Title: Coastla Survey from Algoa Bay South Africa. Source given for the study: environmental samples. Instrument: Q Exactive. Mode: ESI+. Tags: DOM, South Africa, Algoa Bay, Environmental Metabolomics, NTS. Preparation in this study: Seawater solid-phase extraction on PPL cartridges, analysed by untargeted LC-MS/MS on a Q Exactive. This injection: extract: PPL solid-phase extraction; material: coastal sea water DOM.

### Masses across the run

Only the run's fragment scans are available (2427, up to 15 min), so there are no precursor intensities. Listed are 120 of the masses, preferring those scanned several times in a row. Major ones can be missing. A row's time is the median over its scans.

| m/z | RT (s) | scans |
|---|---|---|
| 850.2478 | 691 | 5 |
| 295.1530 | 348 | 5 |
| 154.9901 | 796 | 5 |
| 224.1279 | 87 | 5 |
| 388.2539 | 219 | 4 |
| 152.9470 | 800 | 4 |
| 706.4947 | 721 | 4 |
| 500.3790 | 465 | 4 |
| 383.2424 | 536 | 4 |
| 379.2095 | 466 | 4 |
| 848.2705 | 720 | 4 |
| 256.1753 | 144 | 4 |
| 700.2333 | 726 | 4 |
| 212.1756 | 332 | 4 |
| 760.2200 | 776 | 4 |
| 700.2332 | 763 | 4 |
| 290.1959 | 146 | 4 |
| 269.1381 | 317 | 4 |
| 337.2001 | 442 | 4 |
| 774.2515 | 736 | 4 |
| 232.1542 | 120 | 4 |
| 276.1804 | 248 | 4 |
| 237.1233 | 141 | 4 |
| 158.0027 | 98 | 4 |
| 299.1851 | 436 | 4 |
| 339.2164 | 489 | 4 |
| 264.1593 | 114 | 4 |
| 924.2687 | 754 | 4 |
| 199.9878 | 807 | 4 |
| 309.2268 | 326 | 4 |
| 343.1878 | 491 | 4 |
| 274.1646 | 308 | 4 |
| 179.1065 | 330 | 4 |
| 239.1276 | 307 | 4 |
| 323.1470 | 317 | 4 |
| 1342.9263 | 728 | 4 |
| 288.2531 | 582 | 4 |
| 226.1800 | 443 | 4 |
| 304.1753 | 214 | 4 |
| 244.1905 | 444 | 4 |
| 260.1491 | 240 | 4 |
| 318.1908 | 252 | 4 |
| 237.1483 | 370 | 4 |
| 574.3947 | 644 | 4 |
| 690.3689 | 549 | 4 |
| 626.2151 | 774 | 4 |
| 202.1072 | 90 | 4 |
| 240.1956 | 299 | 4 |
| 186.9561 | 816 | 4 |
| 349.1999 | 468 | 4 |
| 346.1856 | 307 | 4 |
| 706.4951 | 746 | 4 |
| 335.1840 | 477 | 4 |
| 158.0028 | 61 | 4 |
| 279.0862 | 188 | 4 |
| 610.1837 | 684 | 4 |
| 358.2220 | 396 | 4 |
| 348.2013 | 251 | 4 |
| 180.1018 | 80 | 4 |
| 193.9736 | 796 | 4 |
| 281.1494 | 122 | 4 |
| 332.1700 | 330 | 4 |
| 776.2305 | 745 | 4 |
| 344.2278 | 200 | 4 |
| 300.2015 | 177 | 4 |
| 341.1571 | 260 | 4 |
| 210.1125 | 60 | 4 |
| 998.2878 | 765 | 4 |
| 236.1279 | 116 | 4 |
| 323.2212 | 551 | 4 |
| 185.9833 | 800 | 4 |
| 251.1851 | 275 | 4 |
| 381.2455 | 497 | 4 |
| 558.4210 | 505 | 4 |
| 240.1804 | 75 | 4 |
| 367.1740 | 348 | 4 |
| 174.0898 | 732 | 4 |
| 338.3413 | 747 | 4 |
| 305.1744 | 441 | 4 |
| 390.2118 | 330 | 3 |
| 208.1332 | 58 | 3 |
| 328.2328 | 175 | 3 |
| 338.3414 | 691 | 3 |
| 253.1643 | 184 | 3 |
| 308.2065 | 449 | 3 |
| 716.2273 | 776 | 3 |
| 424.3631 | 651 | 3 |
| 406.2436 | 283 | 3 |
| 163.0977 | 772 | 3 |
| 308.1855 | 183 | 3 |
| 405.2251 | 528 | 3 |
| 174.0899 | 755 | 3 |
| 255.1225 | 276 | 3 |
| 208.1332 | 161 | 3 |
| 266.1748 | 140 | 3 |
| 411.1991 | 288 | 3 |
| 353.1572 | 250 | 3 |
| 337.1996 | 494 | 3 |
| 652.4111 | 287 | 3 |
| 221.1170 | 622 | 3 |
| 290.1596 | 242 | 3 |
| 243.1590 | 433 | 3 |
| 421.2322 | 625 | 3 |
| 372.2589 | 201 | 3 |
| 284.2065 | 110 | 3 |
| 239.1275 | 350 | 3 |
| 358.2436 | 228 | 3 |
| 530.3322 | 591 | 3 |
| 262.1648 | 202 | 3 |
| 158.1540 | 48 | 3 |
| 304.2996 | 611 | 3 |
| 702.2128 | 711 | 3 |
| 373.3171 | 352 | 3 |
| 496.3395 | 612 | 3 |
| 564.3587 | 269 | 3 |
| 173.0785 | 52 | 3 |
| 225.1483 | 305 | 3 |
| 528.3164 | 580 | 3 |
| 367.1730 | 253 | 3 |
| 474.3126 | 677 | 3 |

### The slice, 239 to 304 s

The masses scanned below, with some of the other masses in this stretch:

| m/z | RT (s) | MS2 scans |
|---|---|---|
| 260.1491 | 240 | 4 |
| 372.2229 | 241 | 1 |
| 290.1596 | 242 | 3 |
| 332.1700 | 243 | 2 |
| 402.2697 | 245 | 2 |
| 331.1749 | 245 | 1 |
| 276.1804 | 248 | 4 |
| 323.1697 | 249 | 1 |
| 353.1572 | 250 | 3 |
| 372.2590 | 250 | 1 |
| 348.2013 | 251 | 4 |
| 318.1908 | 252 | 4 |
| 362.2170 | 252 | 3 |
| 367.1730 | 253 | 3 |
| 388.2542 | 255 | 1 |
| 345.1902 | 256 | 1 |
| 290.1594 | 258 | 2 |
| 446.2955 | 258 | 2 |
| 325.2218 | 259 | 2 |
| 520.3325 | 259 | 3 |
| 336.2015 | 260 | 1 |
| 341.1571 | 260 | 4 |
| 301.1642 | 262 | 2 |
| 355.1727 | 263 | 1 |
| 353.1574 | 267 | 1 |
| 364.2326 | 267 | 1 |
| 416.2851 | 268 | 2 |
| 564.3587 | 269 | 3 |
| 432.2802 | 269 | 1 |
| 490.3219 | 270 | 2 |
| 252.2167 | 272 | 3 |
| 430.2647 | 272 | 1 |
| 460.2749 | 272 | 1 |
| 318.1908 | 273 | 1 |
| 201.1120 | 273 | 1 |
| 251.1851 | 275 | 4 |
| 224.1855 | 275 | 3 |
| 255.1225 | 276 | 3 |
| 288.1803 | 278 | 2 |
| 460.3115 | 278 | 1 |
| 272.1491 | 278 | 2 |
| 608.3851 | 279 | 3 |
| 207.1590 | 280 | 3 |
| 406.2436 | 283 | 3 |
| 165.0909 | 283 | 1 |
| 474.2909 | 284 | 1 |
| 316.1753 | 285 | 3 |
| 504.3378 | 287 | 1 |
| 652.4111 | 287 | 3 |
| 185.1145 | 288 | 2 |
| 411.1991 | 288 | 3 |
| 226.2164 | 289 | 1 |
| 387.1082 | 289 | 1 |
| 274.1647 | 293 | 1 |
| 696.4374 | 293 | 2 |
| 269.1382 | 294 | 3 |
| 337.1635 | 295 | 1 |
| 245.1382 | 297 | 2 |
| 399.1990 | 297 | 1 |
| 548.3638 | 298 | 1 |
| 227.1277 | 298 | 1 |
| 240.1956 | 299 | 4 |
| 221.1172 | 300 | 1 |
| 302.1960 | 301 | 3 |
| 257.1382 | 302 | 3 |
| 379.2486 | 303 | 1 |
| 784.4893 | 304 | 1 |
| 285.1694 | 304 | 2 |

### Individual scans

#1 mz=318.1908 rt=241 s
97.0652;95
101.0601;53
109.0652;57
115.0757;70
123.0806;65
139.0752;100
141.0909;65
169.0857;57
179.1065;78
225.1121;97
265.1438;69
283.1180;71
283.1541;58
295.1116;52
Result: C15H28NO6+; most likely C15H24O6 as [M+NH4]+. No structure assigned. (p = 0.91).
Fragment ions: 97.0652 C6H9O+; 101.0601 C5H9O2+; 109.0652 C7H9O+; 115.0757 C6H11O2+; 139.0752 C8H11O2+; 141.0909 C8H13O2+; 169.0857 C9H13O3+; 225.1121 C12H17O4+; 265.1438 C15H21O4+ (2 H2O + NH3 lost); 283.1541 C15H23O5+ (H2O + NH3 lost)

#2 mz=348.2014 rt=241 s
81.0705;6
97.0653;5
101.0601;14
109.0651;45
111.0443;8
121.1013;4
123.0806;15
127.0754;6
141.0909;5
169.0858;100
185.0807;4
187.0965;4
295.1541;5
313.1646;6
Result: C16H30NO7+; most likely C16H26O7 as [M+NH4]+. No structure assigned. (p = 0.96).
Fragment ions: 81.0705 C6H9+; 97.0653 C6H9O+; 101.0601 C5H9O2+; 109.0651 C7H9O+; 111.0443 C6H7O2+; 127.0754 C7H11O2+; 141.0909 C8H13O2+; 169.0858 C9H13O3+; 185.0807 C9H13O4+; 295.1541 C16H23O5+ (2 H2O + NH3 lost); 313.1646 C16H25O6+ (H2O + NH3 lost)

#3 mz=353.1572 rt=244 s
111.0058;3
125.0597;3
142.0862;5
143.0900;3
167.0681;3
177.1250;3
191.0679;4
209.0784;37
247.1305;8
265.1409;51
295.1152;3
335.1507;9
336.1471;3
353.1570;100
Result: Comes out with scan 2, and the two masses fit one molecule, C16H26O7, as [M+NH4]+ there and [M+Na]+ here. So this ion is probably C16H26NaO7+.
Fragment ions: 111.0058 C3H4NaO3+; 125.0597 C7H9O2+; 167.0681 C7H12NaO3+; 177.1250 C10H18NaO+; 191.0679 C9H12NaO3+; 209.0784 C9H14NaO4+; 247.1305 C13H20NaO3+; 265.1409 C13H22NaO4+ (C3H4O3 lost); 295.1152 C13H20NaO6+ (C3H6O lost); 353.1570 C16H26NaO7+ (precursor)

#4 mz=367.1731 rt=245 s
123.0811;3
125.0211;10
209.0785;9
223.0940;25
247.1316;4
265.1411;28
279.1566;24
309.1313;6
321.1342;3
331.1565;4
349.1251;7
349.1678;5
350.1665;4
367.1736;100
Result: C17H28NaO7+; most likely C17H28O7 as [M+Na]+. No structure assigned. This ion alone may not settle the call. (p = 0.90).
Fragment ions: 125.0211 C4H6NaO3+; 209.0785 C9H14NaO4+; 223.0940 C10H16NaO4+; 247.1316 C13H20NaO3+; 265.1411 C13H22NaO4+; 279.1566 C14H24NaO4+ (C3H4O3 lost); 309.1313 C14H22NaO6+ (C3H6O lost); 367.1736 C17H28NaO7+ (precursor)

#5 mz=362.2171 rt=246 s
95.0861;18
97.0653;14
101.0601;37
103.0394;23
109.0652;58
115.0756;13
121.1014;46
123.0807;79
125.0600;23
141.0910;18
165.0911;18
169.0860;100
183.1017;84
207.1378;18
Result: Appears at about the same time as scan 4, and the two masses fit one molecule, C17H28O7, as [M+Na]+ there and [M+NH4]+ here. The ion is then C17H32NO7+.
Fragment ions: 95.0861 C7H11+; 97.0653 C6H9O+; 101.0601 C5H9O2+; 103.0394 C4H7O3+; 109.0652 C7H9O+; 115.0756 C6H11O2+; 125.0600 C7H9O2+; 141.0910 C8H13O2+; 165.0911 C10H13O2+; 169.0860 C9H13O3+; 183.1017 C10H15O3+

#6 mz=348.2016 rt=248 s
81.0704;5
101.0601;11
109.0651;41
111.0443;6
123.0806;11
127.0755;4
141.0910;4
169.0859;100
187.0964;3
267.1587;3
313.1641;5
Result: C16H30NO7+; most likely C16H26O7 as [M+NH4]+. No structure assigned. (p = 0.97).
Fragment ions: 81.0704 C6H9+; 101.0601 C5H9O2+; 109.0651 C7H9O+; 111.0443 C6H7O2+; 127.0755 C7H11O2+; 141.0910 C8H13O2+; 169.0859 C9H13O3+

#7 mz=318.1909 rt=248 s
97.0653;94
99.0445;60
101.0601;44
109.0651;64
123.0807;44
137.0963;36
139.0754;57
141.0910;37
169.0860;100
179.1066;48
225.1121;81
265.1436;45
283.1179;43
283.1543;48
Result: Composition C15H28NO6+; not identified further. (p = 0.94).
Fragment ions: 97.0653 C6H9O+; 99.0445 C5H7O2+; 101.0601 C5H9O2+; 109.0651 C7H9O+; 137.0963 C9H13O+; 139.0754 C8H11O2+; 141.0910 C8H13O2+; 169.0860 C9H13O3+; 225.1121 C12H17O4+; 265.1436 C15H21O4+ (2 H2O + NH3 lost); 283.1543 C15H23O5+ (H2O + NH3 lost)

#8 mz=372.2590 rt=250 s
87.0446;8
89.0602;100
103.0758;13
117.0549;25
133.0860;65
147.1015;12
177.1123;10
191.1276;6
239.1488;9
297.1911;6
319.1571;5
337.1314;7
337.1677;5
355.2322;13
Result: C16H38NO8+; most likely C16H34O8 as [M+NH4]+. No structure assigned. (p = 0.95).
Fragment ions: 87.0446 C4H7O2+; 89.0602 C4H9O2+; 103.0758 C5H11O2+; 117.0549 C5H9O3+; 133.0860 C6H13O3+; 147.1015 C7H15O3+; 177.1123 C8H17O4+; 191.1276 C9H19O4+; 239.1488 C10H23O6+; 297.1911 C13H29O7+ (C3H9NO lost)

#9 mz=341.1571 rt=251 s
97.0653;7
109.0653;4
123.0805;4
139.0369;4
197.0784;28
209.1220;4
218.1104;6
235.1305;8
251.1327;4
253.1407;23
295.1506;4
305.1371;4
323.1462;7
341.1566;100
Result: C15H26NaO7+; most likely C15H26O7 as [M+Na]+. No structure assigned. (p = 0.79).
Fragment ions: 97.0653 C6H9O+; 109.0653 C7H9O+; 139.0369 C5H8NaO3+; 197.0784 C8H14NaO4+; 235.1305 C12H20NaO3+; 253.1407 C12H22NaO4+ (C3H4O3 lost); 323.1462 C15H24NaO6+ (H2O lost); 341.1566 C15H26NaO7+ (precursor)

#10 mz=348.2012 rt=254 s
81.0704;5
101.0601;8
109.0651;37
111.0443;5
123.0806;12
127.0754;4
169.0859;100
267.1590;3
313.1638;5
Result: C16H30NO7+; most likely C16H26O7 as [M+NH4]+. No structure assigned. (p = 0.97).
Fragment ions: 81.0704 C6H9+; 101.0601 C5H9O2+; 109.0651 C7H9O+; 111.0443 C6H7O2+; 169.0859 C9H13O3+

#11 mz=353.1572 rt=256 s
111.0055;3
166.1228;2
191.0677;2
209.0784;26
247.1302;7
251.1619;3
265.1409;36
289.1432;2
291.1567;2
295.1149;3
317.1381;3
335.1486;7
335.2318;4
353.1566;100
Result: This mass peaks at the same time as that of scan 2, and together they fit one molecule, C16H26O7, as [M+NH4]+ there and [M+Na]+ here. So this ion is probably C16H26NaO7+.
Fragment ions: 111.0055 C3H4NaO3+; 191.0677 C9H12NaO3+; 209.0784 C9H14NaO4+; 247.1302 C13H20NaO3+; 251.1619 C13H24NaO3+; 265.1409 C13H22NaO4+ (C3H4O3 lost); 291.1567 C15H24NaO4+ (CH2O3 lost); 353.1566 C16H26NaO7+ (precursor)

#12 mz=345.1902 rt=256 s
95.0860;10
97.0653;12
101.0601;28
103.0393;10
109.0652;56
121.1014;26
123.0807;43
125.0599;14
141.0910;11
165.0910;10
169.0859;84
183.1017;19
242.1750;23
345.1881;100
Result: Comes out with scan 4, and together they fit one molecule, C17H28O7, as [M+Na]+ there and [M+H]+ here. From this scan alone: Candidate ion formulas, none certain: C17H29O7+, score 0.86. If C17H29O7+: fragment formulas: 183.1017 C10H15O3+, 169.0859 C9H13O3+, 165.0910 C10H13O2+, 141.0910 C8H13O2+, 125.0599 C7H9O2+, 109.0652 C7H9O+, 103.0393 C4H7O3+, 101.0601 C5H9O2+, 97.0653 C6H9O+, 95.0860 C7H11+.

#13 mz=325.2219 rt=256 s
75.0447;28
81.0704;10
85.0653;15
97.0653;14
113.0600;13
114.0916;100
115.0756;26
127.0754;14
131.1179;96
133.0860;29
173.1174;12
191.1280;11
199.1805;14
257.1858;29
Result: By mass alone: 133.0860 C6H13O3+, 131.1179 C6H15N2O+, 115.0756 C6H11O2+, 114.0916 C6H12NO+, 113.0600 C6H9O2+, 97.0653 C6H9O+, 85.0653 C5H9O+, 81.0704 C6H9+, 75.0447 C3H7O2+. Often a marker: 133.0860 (polyethylene glycol unit); isomers are possible.

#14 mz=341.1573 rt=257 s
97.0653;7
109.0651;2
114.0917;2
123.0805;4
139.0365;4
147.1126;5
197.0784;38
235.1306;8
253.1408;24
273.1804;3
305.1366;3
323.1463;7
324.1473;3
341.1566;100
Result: C15H26NaO7+; most likely C15H26O7 as [M+Na]+. No structure assigned. (p = 0.80).
Fragment ions: 97.0653 C6H9O+; 109.0651 C7H9O+; 139.0365 C5H8NaO3+; 197.0784 C8H14NaO4+; 235.1306 C12H20NaO3+; 253.1408 C12H22NaO4+ (C3H4O3 lost); 323.1463 C15H24NaO6+ (H2O lost); 341.1566 C15H26NaO7+ (precursor)

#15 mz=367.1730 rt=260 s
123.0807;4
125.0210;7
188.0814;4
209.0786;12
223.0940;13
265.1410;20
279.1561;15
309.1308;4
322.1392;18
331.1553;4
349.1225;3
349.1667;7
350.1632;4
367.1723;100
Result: Not annotated.

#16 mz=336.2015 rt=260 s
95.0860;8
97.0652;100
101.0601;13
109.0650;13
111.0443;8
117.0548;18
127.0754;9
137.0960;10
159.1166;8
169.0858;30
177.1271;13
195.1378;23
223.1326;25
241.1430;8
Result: Comes out with scan 9, and together they fit one molecule, C15H26O7, as [M+Na]+ there and [M+NH4]+ here. So this ion is probably C15H30NO7+.
Fragment ions: 95.0860 C7H11+; 97.0652 C6H9O+; 101.0601 C5H9O2+; 109.0650 C7H9O+; 111.0443 C6H7O2+; 117.0548 C5H9O3+; 127.0754 C7H11O2+; 137.0960 C9H13O+; 159.1166 C12H15+; 169.0858 C9H13O3+; 177.1271 C12H17O+; 195.1378 C12H19O2+; 223.1326 C13H19O3+

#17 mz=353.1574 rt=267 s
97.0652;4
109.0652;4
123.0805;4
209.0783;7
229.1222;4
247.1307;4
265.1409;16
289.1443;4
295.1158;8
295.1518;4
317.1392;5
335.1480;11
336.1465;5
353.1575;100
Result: C16H26NaO7+; most likely C16H26O7 as [M+Na]+. No structure assigned. This scan alone may not settle the call. (p = 0.75).
Fragment ions: 97.0652 C6H9O+; 109.0652 C7H9O+; 209.0783 C9H14NaO4+; 229.1222 C15H17O2+; 247.1307 C13H20NaO3+; 265.1409 C13H22NaO4+ (C3H4O3 lost); 295.1158 C13H20NaO6+ (C3H6O lost); 295.1518 C14H24NaO5+ (C2H2O2 lost); 335.1480 C16H24NaO6+ (H2O lost); 353.1575 C16H26NaO7+ (precursor)

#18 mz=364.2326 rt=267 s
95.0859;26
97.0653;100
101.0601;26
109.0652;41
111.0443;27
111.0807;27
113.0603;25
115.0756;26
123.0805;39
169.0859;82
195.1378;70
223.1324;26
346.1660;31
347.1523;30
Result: Best ion formula, uncertain: C17H34NO7+. (p = 0.53).
Fragment ions: 95.0859 C7H11+; 97.0653 C6H9O+; 101.0601 C5H9O2+; 109.0652 C7H9O+; 111.0443 C6H7O2+; 111.0807 C7H11O+; 113.0603 C6H9O2+; 115.0756 C6H11O2+; 169.0859 C9H13O3+; 195.1378 C12H19O2+

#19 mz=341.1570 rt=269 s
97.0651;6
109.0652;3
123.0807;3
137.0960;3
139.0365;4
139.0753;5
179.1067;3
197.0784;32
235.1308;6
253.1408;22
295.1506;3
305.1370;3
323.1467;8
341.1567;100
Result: C15H26NaO7+; most likely C15H26O7 as [M+Na]+. No structure assigned. (p = 0.81).
Fragment ions: 97.0651 C6H9O+; 109.0652 C7H9O+; 137.0960 C9H13O+; 139.0365 C5H8NaO3+; 139.0753 C8H11O2+; 179.1067 C11H15O2+; 197.0784 C8H14NaO4+; 235.1308 C12H20NaO3+; 253.1408 C12H22NaO4+ (C3H4O3 lost); 323.1467 C15H24NaO6+ (H2O lost); 341.1567 C15H26NaO7+ (precursor)

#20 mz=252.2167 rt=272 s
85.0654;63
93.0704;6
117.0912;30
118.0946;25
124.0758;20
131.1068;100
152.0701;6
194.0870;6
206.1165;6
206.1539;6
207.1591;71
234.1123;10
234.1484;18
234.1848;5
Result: C12H30NO4+; most likely C12H26O4 as [M+NH4]+. No structure assigned. This scan alone may not settle the call. (p = 0.82).
Fragment ions: 85.0654 C5H9O+; 93.0704 C7H9+; 117.0912 C6H13O2+; 131.1068 C7H15O2+; 207.1591 C10H23O4+ (C2H7N lost)

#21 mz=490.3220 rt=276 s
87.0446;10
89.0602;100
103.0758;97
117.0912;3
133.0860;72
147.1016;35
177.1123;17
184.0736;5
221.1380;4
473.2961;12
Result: Likely COCCOCCOCCOCCOCCOCCOCCOCCOCCOCCO (C21H44O11, [M+NH4]+). (p = 0.75). Likely class: Organooxygen compounds.
Chance of each structure for C21H44O11 [M+NH4]+: COCCOCCOCCOCCOCCOCCOCCOCCOCCOCCO, p=0.75; something else, p=0.25
Fragment ions: 87.0446 C4H7O2+; 89.0602 C4H9O2+; 103.0758 C5H11O2+ (*CCOCCOC); 133.0860 C6H13O3+; 147.1016 C7H15O3+ (*CCOCCOCCOC); 177.1123 C8H17O4+; 473.2961 C21H45O11+ (NH3 lost)

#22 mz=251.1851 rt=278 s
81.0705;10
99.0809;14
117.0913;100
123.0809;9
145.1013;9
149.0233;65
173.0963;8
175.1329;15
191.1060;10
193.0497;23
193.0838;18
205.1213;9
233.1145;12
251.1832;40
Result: C12H27O5+; most likely C12H26O5 as [M+H]+. No structure assigned. (p = 0.82).
Fragment ions: 81.0705 C6H9+; 99.0809 C6H11O+; 117.0913 C6H13O2+; 175.1329 C9H19O3+ (C3H8O2 lost); 251.1832 C12H27O5+ (precursor)

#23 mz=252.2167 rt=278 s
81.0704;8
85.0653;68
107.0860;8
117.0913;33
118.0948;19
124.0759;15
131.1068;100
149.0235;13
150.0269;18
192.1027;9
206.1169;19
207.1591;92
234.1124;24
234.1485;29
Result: Best ion formula, uncertain: C12H30NO4+. (p = 0.72). Likely class: Organooxygen compounds. This scan alone may not settle the call.
Fragment ions: 81.0704 C6H9+; 85.0653 C5H9O+; 107.0860 C8H11+; 117.0913 C6H13O2+; 131.1068 C7H15O2+; 207.1591 C10H23O4+ (C2H7N lost)

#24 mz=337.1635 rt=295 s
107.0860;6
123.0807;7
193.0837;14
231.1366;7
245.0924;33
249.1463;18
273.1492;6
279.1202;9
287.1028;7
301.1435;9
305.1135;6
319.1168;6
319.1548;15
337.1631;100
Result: Mass differences fit H2O to 319.1548, 2 H2O to 301.1435, CH2O2 + H2O to 273.1492. By mass alone: 107.0860 C8H11+.

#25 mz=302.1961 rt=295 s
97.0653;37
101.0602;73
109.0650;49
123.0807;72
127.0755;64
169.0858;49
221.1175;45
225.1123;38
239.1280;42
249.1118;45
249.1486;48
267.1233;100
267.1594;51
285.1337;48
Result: Best ion formula, uncertain: C15H28NO5+. (p = 0.81).
Fragment ions: 97.0653 C6H9O+; 101.0602 C5H9O2+; 109.0650 C7H9O+; 127.0755 C7H11O2+; 169.0858 C9H13O3+; 221.1175 C13H17O3+; 225.1123 C12H17O4+; 239.1280 C13H19O4+; 249.1486 C15H21O3+ (2 H2O + NH3 lost); 267.1594 C15H23O4+ (H2O + NH3 lost)

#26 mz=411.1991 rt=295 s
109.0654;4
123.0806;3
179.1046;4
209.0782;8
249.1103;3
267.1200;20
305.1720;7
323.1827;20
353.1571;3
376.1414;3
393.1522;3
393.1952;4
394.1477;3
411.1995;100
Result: C19H32NaO8+; most likely C19H32O8 as [M+Na]+. No structure assigned. (p = 0.83).
Fragment ions: 109.0654 C7H9O+; 179.1046 C9H16NaO2+; 209.0782 C9H14NaO4+; 249.1103 C12H18NaO4+; 267.1200 C12H20NaO5+; 305.1720 C16H26NaO4+; 323.1827 C16H28NaO5+ (C3H4O3 lost); 353.1571 C16H26NaO7+ (C3H6O lost); 411.1995 C19H32NaO8+ (precursor)

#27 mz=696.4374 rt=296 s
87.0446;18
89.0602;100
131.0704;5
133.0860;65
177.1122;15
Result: Likely HO-PEG15-OH, OCCOCCOCCOCCOCCOCCOCCOCCOCCOCCOCCOCCOCCOCCOCCO (C30H62O16, [M+NH4]+). (p = 0.89). Likely class: Organooxygen compounds.
Chance of each structure for C30H62O16 [M+NH4]+: HO-PEG15-OH, OCCOCCOCCOCCOCCOCCOCCOCCOCCOCCOCCOCCOCCOCCOCCO, p=0.89; something else, p=0.11
Fragment ions: 87.0446 C4H7O2+; 89.0602 C4H9O2+ (*CCOCCO); 131.0704 C6H11O3+; 133.0860 C6H13O3+ (*CCOCCOCCO); 177.1122 C8H17O4+ (*CCOCCOCCOCCO)

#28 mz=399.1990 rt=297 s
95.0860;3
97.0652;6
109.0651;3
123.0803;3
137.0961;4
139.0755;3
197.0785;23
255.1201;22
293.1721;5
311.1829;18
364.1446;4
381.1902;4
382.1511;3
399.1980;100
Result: Best ion formula, uncertain: C18H32NaO8+. (p = 0.63).
Fragment ions: 95.0860 C7H11+; 97.0652 C6H9O+; 109.0651 C7H9O+; 137.0961 C9H13O+; 139.0755 C8H11O2+; 197.0785 C8H14NaO4+; 255.1201 C11H20NaO5+; 293.1721 C15H26NaO4+; 311.1829 C15H28NaO5+ (C3H4O3 lost); 381.1902 C18H30NaO7+ (H2O lost); 399.1980 C18H32NaO8+ (precursor)

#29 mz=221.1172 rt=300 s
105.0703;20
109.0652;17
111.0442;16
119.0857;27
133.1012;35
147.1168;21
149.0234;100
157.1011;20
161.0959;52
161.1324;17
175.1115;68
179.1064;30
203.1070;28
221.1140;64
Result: Mass differences fit H2O to 203.1070, C2H2O to 179.1064, CH2O2 to 175.1115, C2H4O2 to 161.0959. By mass alone: 161.1324 C12H17+, 157.1011 C12H13+, 147.1168 C11H15+, 133.1012 C10H13+, 119.0857 C9H11+, 111.0442 C6H7O2+, 109.0652 C7H9O+, 105.0703 C8H9+.

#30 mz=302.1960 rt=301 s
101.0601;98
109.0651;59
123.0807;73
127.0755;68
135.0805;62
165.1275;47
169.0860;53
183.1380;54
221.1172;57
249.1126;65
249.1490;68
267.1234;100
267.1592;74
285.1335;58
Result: C15H28NO5+; most likely C15H24O5 as [M+NH4]+. No structure assigned. (p = 0.93).
Fragment ions: 101.0601 C5H9O2+; 109.0651 C7H9O+; 127.0755 C7H11O2+; 135.0805 C9H11O+; 165.1275 C11H17O+; 169.0860 C9H13O3+; 183.1380 C11H19O2+; 221.1172 C13H17O3+; 249.1490 C15H21O3+ (2 H2O + NH3 lost); 267.1592 C15H23O4+ (H2O + NH3 lost)

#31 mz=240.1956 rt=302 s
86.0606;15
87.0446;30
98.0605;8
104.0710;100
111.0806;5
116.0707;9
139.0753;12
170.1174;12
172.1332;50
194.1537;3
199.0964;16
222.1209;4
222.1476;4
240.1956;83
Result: C14H26NO2+; most likely C14H25NO2 as [M+H]+. No structure assigned. (p = 0.89).
Chance of each structure for C14H25NO2 [M+H]+: CC(C)=CCN(CC=C(C)C)CCCC(=O)O (in silico), p=0.11; something else, p=0.89
Fragment ions: 86.0606 C4H8NO+; 87.0446 C4H7O2+; 98.0605 C5H8NO+; 104.0710 C4H10NO2+; 111.0806 C7H11O+; 116.0707 C5H10NO2+; 139.0753 C8H11O2+; 170.1174 C9H16NO2+ (C5H10 lost); 172.1332 C9H18NO2+ (C5H8 lost); 240.1956 C14H26NO2+ (precursor)

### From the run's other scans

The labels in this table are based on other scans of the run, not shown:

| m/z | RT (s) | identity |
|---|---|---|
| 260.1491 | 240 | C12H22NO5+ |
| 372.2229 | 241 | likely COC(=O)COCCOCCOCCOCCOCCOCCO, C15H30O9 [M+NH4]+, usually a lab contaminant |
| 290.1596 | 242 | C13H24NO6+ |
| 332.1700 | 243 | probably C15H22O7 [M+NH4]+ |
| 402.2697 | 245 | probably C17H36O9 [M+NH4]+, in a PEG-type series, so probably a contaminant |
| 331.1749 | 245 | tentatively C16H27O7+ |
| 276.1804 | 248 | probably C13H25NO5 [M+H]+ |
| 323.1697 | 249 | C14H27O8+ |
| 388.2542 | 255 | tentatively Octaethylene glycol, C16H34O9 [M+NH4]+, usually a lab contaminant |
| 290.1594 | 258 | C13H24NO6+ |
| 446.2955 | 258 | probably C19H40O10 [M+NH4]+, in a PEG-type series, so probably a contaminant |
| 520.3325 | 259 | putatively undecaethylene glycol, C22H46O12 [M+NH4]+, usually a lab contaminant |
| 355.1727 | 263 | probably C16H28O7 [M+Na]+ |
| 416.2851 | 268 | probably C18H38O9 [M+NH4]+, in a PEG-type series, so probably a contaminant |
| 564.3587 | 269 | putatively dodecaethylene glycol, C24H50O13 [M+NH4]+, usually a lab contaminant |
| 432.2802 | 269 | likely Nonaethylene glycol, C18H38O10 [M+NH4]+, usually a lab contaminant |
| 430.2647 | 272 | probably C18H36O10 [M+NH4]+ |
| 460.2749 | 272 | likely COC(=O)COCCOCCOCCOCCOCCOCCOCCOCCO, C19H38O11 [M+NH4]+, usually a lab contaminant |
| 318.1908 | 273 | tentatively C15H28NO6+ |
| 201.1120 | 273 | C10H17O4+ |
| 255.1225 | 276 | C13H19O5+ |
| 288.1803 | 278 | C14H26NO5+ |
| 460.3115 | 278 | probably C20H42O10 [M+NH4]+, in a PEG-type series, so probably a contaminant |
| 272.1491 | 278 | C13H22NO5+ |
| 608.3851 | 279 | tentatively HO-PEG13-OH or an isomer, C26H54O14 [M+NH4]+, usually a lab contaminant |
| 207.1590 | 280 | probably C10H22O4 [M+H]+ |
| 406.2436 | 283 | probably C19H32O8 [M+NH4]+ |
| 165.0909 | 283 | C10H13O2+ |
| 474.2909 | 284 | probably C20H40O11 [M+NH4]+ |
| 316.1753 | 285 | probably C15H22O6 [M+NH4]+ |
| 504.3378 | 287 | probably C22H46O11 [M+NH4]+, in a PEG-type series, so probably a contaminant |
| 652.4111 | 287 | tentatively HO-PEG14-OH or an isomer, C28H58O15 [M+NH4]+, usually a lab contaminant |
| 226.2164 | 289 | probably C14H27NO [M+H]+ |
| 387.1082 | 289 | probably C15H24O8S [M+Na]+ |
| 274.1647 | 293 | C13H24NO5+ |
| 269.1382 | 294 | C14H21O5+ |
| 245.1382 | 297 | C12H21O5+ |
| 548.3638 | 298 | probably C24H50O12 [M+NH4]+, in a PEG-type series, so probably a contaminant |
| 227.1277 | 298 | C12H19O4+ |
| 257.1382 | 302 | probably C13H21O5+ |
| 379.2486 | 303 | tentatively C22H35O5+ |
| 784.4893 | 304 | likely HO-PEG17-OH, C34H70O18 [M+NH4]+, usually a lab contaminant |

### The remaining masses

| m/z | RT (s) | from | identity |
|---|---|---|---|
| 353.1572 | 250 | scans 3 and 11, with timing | probably [M+Na]+ of the molecule that gives 348.2013 (C16H26O7) |
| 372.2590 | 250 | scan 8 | probably C16H34O8 [M+NH4]+, in a PEG-type series, so probably a contaminant |
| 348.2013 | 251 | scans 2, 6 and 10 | probably C16H26O7 [M+NH4]+ |
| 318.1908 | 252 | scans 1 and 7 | probably C15H24O6 [M+NH4]+ |
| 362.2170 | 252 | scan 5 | probably C17H28O7 [M+NH4]+ |
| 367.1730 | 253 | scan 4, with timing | probably [M+Na]+ of the molecule that gives 362.2170 (C17H28O7) |
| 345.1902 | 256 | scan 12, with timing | probably [M+H]+ of the molecule that gives 362.2170 (C17H28O7) |
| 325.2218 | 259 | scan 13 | unknown |
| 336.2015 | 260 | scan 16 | probably C15H26O7 [M+NH4]+ |
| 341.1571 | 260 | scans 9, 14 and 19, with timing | probably [M+Na]+ of the molecule that gives 336.2015 (C15H26O7) |
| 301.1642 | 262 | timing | probably [M+H-H2O]+ of the molecule that gives 336.2015 (C15H26O7) |
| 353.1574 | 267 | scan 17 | probably C16H26O7 [M+Na]+ |
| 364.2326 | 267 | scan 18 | tentatively C17H34NO7+ |
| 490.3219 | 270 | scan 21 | likely COCCOCCOCCOCCOCCOCCOCCOCCOCCOCCO, C21H44O11 [M+NH4]+, usually a lab contaminant |
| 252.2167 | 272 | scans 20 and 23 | probably C12H26O4 [M+NH4]+ |
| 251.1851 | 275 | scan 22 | probably C12H26O5 [M+H]+ |
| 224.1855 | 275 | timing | probably [M+NH4]+ of the molecule that gives 207.1590 (C10H22O4) |
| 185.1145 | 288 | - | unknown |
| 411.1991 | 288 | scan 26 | probably C19H32O8 [M+Na]+ |
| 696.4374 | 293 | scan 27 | likely HO-PEG15-OH, C30H62O16 [M+NH4]+, usually a lab contaminant |
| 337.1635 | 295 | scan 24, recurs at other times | unknown (perhaps background, or a peak's tail) |
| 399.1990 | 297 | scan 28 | tentatively C18H32NaO8+ |
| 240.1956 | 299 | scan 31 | probably C14H25NO2 [M+H]+ |
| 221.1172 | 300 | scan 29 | unknown |
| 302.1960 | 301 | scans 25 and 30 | probably C15H24O5 [M+NH4]+ |
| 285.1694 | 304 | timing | probably [M+H]+ of the molecule that gives 302.1960 (C15H24O5) |

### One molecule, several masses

- At 251 s, 2 masses probably come from one molecule, C16H26O7: 348.2013 [M+NH4]+ and 353.1572 [M+Na]+.
- At 252 s, 3 masses probably come from one molecule, C17H28O7: 362.2170 [M+NH4]+, 345.1902 [M+H]+ and 367.1730 [M+Na]+.
- At 260 s, 3 masses probably come from one molecule, C15H26O7: 336.2015 [M+NH4]+, 341.1571 [M+Na]+ and 301.1642 [M+H-H2O]+.
- At 280 s, 2 masses probably come from one molecule, C10H22O4: 207.1590 [M+H]+ and 224.1855 [M+NH4]+.
- At 301 s, 2 masses probably come from one molecule, C15H24O5: 302.1960 [M+NH4]+ and 285.1694 [M+H]+.